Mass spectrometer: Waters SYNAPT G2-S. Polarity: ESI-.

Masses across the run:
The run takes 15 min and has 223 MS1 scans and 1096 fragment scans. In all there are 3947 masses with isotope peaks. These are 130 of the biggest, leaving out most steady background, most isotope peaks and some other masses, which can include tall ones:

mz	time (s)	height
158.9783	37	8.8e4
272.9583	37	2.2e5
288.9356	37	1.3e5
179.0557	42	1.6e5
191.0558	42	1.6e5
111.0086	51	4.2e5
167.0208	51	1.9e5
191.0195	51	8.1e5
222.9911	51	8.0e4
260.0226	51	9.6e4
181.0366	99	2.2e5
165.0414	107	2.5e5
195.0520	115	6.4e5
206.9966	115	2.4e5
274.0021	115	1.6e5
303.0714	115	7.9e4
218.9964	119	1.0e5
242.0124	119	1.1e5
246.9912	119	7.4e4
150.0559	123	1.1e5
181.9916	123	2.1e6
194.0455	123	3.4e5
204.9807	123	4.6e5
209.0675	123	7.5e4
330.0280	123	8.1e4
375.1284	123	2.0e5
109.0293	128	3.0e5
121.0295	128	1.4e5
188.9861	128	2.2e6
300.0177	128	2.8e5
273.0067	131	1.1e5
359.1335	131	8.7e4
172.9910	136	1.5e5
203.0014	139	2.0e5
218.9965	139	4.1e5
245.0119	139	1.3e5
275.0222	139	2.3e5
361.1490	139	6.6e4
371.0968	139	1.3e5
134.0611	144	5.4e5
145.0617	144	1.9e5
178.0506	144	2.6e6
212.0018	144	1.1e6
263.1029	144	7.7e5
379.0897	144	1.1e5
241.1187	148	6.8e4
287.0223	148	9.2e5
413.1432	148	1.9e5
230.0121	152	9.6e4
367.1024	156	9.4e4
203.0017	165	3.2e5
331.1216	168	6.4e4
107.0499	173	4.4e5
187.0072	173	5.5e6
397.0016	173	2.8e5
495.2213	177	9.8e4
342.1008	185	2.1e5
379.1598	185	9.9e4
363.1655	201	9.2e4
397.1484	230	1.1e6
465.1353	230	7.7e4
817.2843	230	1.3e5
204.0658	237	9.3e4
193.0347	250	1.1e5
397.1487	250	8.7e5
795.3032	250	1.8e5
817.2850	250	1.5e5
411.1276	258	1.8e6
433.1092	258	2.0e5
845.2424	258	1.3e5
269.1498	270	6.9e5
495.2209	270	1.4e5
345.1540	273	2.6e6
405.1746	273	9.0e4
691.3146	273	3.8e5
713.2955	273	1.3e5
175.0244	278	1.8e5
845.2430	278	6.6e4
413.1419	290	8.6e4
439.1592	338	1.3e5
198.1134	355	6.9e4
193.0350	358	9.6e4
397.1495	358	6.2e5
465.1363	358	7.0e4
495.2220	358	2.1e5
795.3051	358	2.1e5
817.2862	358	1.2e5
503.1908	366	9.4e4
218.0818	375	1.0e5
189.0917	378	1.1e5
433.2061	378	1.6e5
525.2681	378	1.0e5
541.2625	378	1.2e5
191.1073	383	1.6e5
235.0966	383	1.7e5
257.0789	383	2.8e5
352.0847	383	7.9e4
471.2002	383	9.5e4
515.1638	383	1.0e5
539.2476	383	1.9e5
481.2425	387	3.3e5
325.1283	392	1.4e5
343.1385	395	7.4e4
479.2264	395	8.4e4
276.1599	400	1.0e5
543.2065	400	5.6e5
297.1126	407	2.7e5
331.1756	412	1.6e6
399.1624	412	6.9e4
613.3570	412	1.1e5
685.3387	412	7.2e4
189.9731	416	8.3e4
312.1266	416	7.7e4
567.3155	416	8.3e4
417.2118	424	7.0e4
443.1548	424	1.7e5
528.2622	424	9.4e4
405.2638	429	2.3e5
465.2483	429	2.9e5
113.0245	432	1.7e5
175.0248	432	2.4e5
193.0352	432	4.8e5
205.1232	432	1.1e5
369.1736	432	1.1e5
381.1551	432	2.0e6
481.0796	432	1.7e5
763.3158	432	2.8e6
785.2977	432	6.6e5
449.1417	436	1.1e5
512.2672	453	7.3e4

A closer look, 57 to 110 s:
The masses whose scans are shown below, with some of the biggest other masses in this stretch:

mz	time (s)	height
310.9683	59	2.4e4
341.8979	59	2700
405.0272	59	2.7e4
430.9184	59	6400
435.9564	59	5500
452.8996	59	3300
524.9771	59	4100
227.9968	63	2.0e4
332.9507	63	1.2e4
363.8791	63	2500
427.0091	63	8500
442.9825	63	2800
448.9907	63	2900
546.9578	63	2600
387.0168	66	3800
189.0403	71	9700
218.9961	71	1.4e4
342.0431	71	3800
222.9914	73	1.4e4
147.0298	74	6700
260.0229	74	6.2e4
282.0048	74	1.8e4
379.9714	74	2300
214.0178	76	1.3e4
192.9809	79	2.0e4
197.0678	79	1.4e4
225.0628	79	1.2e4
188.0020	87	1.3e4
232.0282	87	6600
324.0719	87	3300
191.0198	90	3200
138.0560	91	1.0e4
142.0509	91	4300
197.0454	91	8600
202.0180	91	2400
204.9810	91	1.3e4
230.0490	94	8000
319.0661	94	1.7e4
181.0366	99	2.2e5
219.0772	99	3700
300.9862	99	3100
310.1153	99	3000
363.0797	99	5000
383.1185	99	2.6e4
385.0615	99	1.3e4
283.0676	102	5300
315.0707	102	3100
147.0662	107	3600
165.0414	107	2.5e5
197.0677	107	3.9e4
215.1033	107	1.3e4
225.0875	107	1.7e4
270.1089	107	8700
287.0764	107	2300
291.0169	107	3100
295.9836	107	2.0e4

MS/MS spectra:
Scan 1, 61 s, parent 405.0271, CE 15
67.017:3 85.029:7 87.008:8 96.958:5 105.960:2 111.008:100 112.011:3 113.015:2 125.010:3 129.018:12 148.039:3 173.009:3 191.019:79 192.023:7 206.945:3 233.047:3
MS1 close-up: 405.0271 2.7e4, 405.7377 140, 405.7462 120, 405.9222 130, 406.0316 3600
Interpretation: No confident match or formula.

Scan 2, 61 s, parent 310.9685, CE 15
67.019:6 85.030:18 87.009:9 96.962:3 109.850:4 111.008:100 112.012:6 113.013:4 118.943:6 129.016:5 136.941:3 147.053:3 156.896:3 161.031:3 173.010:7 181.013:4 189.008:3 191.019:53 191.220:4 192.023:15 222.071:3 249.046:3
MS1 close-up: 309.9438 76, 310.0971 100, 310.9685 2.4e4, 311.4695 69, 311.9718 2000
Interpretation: No annotation.

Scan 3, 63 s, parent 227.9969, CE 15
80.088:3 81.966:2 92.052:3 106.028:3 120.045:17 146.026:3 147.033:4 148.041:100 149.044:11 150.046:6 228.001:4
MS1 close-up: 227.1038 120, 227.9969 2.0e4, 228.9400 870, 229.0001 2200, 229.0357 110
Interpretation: Assigned ions: 148.041 C8H6NO2-, 120.045 C7H6NO-. Likely formula C8H7NO5S ([M-H]-, ion C8H6NO5S-).
Ranked candidates for C8H7NO5S [M-H]-: (2-oxo-1,3-dihydroindol-5-yl) hydrogen sulfate, O=C1Cc2cc(OS(=O)(=O)O)ccc2N1 (22%) | (5-hydroxy-1H-indol-6-yl) hydrogen sulfate, O=S(=O)(O)Oc1cc2[nH]ccc2cc1O (7%) | O=C1Cc2ccc(OS(=O)(=O)O)cc2N1 (in silico) (4%) | other (67%)

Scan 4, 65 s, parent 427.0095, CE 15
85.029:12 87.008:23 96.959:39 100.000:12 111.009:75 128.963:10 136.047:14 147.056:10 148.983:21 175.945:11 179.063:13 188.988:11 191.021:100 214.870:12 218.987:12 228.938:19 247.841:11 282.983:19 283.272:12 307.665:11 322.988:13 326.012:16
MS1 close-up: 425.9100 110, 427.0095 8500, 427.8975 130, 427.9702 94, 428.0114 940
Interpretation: No confident match or formula.

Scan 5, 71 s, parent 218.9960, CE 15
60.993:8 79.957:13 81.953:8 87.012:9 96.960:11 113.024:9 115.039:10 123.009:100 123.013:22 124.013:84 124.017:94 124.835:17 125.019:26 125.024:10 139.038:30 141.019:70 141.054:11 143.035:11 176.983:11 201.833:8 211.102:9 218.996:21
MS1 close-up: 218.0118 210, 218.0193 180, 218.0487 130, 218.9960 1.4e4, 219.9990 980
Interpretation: Fragments: 143.035 C6H7O4-, 141.019 C6H5O4-. Likely formula C7H8O6S ([M-H]-, ion C7H7O6S-).

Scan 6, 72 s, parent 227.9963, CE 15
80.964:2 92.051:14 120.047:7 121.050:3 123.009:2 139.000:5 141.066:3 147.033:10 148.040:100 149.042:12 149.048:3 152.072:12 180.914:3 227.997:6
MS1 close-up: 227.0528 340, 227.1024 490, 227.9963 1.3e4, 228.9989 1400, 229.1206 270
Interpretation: Assigned product ions: 148.040 C8H6NO2-, 120.047 C7H6NO-, 92.051 C6H6N-. Likely formula C8H7NO5S ([M-H]-, ion C8H6NO5S-).
Ranked candidates for C8H7NO5S [M-H]-: (2-oxo-1,3-dihydroindol-5-yl) hydrogen sulfate, O=C1Cc2cc(OS(=O)(=O)O)ccc2N1 (22%) | (5-hydroxy-1H-indol-6-yl) hydrogen sulfate, O=S(=O)(O)Oc1cc2[nH]ccc2cc1O (7%) | O=C1Cc2ccc(OS(=O)(=O)O)cc2N1 (in silico) (4%) | other (67%)

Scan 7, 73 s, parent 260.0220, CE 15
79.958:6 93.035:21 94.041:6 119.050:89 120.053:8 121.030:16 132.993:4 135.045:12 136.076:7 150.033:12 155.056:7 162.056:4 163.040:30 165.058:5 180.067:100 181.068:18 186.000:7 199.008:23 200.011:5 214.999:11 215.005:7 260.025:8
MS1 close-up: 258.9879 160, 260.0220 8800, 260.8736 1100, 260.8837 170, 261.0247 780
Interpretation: Assigned ions: 199.008 C8H7O4S-, 180.067 C9H10NO3-, 163.040 C9H7O3-, 121.030 C7H5O2-, 119.050 C8H7O-, 93.035 C6H5O-. The ion is C9H10NO6S-. Likely class: Carboxylic acids and derivatives.

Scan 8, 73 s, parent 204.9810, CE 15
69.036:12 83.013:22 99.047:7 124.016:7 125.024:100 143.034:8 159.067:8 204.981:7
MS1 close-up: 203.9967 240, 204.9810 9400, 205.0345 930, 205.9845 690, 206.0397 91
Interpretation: Assigned ions: 125.024 C6H5O3-, 83.013 C4H3O2-. Likely formula C6H6O6S ([M-H]-, ion C6H5O6S-).

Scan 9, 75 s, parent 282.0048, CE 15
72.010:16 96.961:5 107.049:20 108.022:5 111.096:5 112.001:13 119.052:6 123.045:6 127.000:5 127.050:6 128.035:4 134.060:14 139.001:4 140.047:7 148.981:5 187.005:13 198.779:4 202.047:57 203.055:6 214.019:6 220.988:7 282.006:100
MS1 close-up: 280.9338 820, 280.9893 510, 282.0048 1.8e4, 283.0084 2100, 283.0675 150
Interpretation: [M+Na-2H]- of C9H11NO6S; best candidate, uncertain: tyrosine O-sulfate, NC(Cc1ccc(OS(=O)(=O)O)cc1)C(=O)O. Likely class: Carboxylic acids and derivatives. This ion alone may not settle the call.

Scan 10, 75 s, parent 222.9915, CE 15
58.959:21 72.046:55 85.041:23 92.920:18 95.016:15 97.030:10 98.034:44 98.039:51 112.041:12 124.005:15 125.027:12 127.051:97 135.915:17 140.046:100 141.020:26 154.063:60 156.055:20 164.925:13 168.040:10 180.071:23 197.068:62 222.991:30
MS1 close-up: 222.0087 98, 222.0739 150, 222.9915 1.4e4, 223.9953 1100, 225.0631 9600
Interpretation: Ion formula probably C6H7O7S-. A better scan would help confirm this. Much of the strong signal is not assigned to this ion.

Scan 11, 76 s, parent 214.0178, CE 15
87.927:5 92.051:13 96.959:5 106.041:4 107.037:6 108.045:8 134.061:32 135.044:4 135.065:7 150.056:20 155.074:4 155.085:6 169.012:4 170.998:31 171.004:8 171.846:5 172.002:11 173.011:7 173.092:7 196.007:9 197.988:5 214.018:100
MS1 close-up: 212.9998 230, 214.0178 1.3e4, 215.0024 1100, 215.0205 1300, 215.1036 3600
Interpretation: Likely formula C8H9NO4S ([M-H]-, ion C8H8NO4S-). A better scan would help confirm this.
Ranked candidates for C8H9NO4S [M-H]-: 4-acetamidobenzenesulfonic acid, CC(=O)Nc1ccc(S(=O)(=O)O)cc1 (27%) | other (73%)

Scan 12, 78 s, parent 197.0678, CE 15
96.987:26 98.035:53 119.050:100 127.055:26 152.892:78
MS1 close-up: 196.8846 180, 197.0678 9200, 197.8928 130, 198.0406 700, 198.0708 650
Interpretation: Ion formula probably C7H9N4O3-.
Ranked candidates for C7H10N4O3 [M-H]-: 5-Acetylamino-6-amino-3-methyluracil, CC(=O)Nc1c(N)[nH]c(=O)n(C)c1=O (37%) | other (63%)

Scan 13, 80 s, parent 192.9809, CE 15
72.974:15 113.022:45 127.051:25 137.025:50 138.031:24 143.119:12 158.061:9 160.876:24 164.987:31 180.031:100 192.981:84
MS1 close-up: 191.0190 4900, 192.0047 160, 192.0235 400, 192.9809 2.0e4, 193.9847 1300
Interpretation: Ion formula probably C5H5O6S-. A better scan would help confirm this. Much of the strong signal is not assigned to this ion.

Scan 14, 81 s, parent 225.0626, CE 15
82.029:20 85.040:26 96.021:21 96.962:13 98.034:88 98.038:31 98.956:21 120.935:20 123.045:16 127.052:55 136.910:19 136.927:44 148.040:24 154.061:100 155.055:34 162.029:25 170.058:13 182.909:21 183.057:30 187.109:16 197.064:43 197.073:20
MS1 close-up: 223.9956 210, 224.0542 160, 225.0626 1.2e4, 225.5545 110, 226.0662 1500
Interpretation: Fragments: 170.058 C6H8N3O3-, 127.052 C5H7N2O2-, 85.040 C3H5N2O-, 82.029 C4H4NO-. The ion is C8H9N4O4-. Much of the strong signal is not assigned to this ion.

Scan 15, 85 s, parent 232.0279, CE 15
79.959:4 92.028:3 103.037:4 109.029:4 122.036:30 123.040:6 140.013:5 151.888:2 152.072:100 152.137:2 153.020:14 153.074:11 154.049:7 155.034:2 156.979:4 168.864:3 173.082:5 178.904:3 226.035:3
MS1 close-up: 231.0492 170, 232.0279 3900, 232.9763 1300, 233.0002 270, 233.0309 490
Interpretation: Fragments: 153.020 C7H5O4-, 152.072 C8H10NO2-, 109.029 C6H5O2-. Likely formula C8H11NO5S ([M-H]-, ion C8H10NO5S-). Likely class: Organic sulfuric acids and derivatives.
Ranked candidates for C8H11NO5S [M-H]-: dopamine 3-O-sulfate, NCCc1ccc(O)c(OS(=O)(=O)O)c1 (10%) | dopamine 4-O-sulfate, NCCc1ccc(OS(=O)(=O)O)c(O)c1 (9%) | other (81%)

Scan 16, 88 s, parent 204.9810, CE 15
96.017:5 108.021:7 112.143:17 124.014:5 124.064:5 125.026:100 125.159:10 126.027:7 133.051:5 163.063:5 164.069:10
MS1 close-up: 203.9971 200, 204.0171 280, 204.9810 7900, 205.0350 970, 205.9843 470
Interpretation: Ion formula probably C6H5O6S-.
Ranked candidates for C6H6O6S [M-H]-: Pyrogallol-2-O-sulfate, O=S(=O)(O)Oc1c(O)cccc1O (14%) | Pyrogallol-1-O-sulphate, O=S(=O)(O)Oc1cccc(O)c1O (7%) | O=S(=O)(O)Oc1cc(O)cc(O)c1 (6%) | 3-Hydroxy-2-methyl-4-pyrone sulfate, Cc1occc(=O)c1OS(=O)(=O)O (5%) | other (68%)

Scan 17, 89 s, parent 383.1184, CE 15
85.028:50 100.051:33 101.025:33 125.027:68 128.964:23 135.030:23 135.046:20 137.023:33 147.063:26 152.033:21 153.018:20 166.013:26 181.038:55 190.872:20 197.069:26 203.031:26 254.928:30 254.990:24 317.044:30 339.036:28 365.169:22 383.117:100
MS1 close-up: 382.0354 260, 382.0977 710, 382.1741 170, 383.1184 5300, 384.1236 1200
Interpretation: Ion formula probably C14H23O12-. A better scan would help confirm this. Much of the strong signal is not assigned to this ion.

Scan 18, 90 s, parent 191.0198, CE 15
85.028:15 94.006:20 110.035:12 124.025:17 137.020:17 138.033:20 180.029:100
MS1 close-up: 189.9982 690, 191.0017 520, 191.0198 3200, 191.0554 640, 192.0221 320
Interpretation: Ion formula probably C6H7O7-. A better scan would help confirm this. Much of the strong signal is not assigned to this ion.

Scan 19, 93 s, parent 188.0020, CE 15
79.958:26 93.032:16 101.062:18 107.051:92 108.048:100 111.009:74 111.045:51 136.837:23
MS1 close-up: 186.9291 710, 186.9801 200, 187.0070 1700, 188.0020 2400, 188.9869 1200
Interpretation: The ion is C6H6NO4S-. A better scan would help confirm this. Much of the strong signal is not assigned to this ion.

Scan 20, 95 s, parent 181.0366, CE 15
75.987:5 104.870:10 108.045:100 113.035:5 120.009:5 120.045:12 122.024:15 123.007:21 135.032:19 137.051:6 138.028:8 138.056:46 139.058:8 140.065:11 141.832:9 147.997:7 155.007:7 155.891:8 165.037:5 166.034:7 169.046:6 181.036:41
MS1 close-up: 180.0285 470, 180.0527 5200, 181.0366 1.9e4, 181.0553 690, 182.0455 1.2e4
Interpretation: The ion is C6H5N4O3-. A better scan would help confirm this.

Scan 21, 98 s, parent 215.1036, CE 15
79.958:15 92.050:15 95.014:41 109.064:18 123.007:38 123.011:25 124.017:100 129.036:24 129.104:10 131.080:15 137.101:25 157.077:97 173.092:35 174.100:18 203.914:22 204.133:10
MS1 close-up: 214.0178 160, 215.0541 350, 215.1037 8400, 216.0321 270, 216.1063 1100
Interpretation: The ion is C9H15N2O4-. A better scan would help confirm this. Much of the strong signal is not assigned to this ion.

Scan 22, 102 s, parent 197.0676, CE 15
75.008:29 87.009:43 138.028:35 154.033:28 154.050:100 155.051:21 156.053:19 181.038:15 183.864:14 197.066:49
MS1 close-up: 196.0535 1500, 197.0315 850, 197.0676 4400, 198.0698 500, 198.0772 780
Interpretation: Likely formula C7H10N4O3 ([M-H]-, ion C7H9N4O3-). A better scan would help confirm this.
Ranked candidates for C7H10N4O3 [M-H]-: CN(C=O)c1c(N)[nH]c(=O)n(C)c1=O (5%) | CNc1[nH]c(=O)[nH]c(=O)c1N(C)C=O (5%) | 6-Amino-5-(N-methylformylamino)-1-methyluracil, CN(C=O)c1c(N)n(C)c(=O)[nH]c1=O (4%) | 6-Amino-5-formamido-1,3-dimethyluracil, Cn1c(N)c(NC=O)c(=O)n(C)c1=O (3%) | other (83%)

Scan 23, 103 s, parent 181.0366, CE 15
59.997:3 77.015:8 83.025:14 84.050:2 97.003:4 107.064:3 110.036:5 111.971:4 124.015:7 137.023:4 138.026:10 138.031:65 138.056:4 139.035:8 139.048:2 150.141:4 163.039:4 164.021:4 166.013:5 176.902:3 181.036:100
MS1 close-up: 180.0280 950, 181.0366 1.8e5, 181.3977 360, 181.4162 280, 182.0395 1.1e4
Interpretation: Peaks explained: 138.031 C5H4N3O2-, 124.015 C4H2N3O2-, 83.025 C3H3N2O-, 77.015 C4HN2-. The ion is C6H5N4O3-. Likely class: Imidazopyrimidines.

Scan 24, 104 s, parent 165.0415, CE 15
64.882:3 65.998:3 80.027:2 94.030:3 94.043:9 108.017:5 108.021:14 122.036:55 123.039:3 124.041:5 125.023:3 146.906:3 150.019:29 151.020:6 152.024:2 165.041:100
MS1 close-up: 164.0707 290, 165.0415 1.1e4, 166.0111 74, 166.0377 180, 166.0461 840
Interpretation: Likely formula C6H6N4O2 ([M-H]-, ion C6H5N4O2-).
Ranked candidates for C6H6N4O2 [M-H]-: 3-Methylxanthine, Cn1c(=O)[nH]c(=O)c2[nH]cnc21 (39%) | 7-methylxanthine, Cn1cnc2nc(O)nc(O)c21 (6%) | 4-methyl-1H-pyrazolo[4,5-d]pyrimidine-5,7-dione, Cn1c(=O)[nH]c(=O)c2[nH]ncc21 (6%) | 3-methyl-7,9-dihydropurine-6,8-dione, Cn1cnc(=O)c2[nH]c(=O)[nH]c21 (5%) | other (44%)

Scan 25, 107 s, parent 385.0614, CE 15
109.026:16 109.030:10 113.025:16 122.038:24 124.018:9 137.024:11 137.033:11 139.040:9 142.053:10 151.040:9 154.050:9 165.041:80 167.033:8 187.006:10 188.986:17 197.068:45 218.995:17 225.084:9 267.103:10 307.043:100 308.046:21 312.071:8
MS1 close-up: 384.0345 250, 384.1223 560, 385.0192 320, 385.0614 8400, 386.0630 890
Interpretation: The ion is C12H10N8NaO6-. This ion alone may not settle the call.

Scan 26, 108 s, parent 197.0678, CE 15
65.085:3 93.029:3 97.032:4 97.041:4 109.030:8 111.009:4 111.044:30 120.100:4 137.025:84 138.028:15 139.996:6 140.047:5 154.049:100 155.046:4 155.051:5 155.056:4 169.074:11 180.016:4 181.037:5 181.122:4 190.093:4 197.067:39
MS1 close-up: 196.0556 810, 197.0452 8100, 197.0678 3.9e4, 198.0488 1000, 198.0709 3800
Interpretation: Assigned product ions: 181.037 C6H5N4O3-, 169.074 C6H9N4O2-, 155.046 C6H7N2O3-, 140.047 C5H6N3O2-. The ion is C7H9N4O3-.

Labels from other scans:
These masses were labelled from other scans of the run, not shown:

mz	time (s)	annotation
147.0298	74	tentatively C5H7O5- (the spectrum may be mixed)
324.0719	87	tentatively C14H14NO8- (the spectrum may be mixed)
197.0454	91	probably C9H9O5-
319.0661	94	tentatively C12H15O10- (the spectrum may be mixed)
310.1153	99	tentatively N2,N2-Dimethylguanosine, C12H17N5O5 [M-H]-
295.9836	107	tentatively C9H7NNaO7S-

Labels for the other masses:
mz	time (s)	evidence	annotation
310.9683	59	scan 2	unknown
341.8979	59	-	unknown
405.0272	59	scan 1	unknown
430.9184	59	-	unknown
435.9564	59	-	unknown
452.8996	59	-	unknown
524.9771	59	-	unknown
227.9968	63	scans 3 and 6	probably C8H7NO5S [M-H]-
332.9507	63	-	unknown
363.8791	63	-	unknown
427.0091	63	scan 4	unknown
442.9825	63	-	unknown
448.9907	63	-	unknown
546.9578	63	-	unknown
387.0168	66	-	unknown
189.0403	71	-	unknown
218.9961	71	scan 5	probably C7H8O6S [M-H]-
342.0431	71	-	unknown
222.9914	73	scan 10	tentatively C6H7O7S- (the spectrum may be mixed)
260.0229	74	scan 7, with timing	probably [M-H]- of the molecule that gives 282.0048 (tentatively tyrosine O-sulfate)
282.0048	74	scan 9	tentatively tyrosine O-sulfate, C9H11NO6S [M+Na-2H]-
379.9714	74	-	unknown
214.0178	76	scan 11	probably C8H9NO4S [M-H]-
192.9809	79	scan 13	tentatively C5H5O6S- (the spectrum may be mixed)
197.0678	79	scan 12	tentatively C7H9N4O3-
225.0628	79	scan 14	probably C8H9N4O4- (the spectrum may be mixed)
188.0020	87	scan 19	probably C6H6NO4S- (the spectrum may be mixed)
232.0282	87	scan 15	probably C8H11NO5S [M-H]-
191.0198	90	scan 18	tentatively C6H7O7- (the spectrum may be mixed)
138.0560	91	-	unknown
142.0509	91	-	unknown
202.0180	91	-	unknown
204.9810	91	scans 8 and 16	probably C6H6O6S [M-H]-
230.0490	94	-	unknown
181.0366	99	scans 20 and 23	probably C6H5N4O3-
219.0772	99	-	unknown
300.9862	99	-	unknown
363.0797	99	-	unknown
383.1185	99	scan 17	tentatively C14H23O12- (the spectrum may be mixed)
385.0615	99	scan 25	probably C12H10N8NaO6-
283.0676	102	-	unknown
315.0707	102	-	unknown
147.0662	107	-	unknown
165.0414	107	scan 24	probably C6H6N4O2 [M-H]-
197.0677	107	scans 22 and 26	probably C7H10N4O3 [M-H]-
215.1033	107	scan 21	probably C9H15N2O4- (the spectrum may be mixed)
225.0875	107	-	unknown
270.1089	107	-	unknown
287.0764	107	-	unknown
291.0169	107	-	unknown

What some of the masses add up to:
- At 74 s, 2 masses probably come from one molecule, tentatively tyrosine O-sulfate (C9H11NO6S): 282.0048 [M+Na-2H]- and 260.0229 [M-H]-.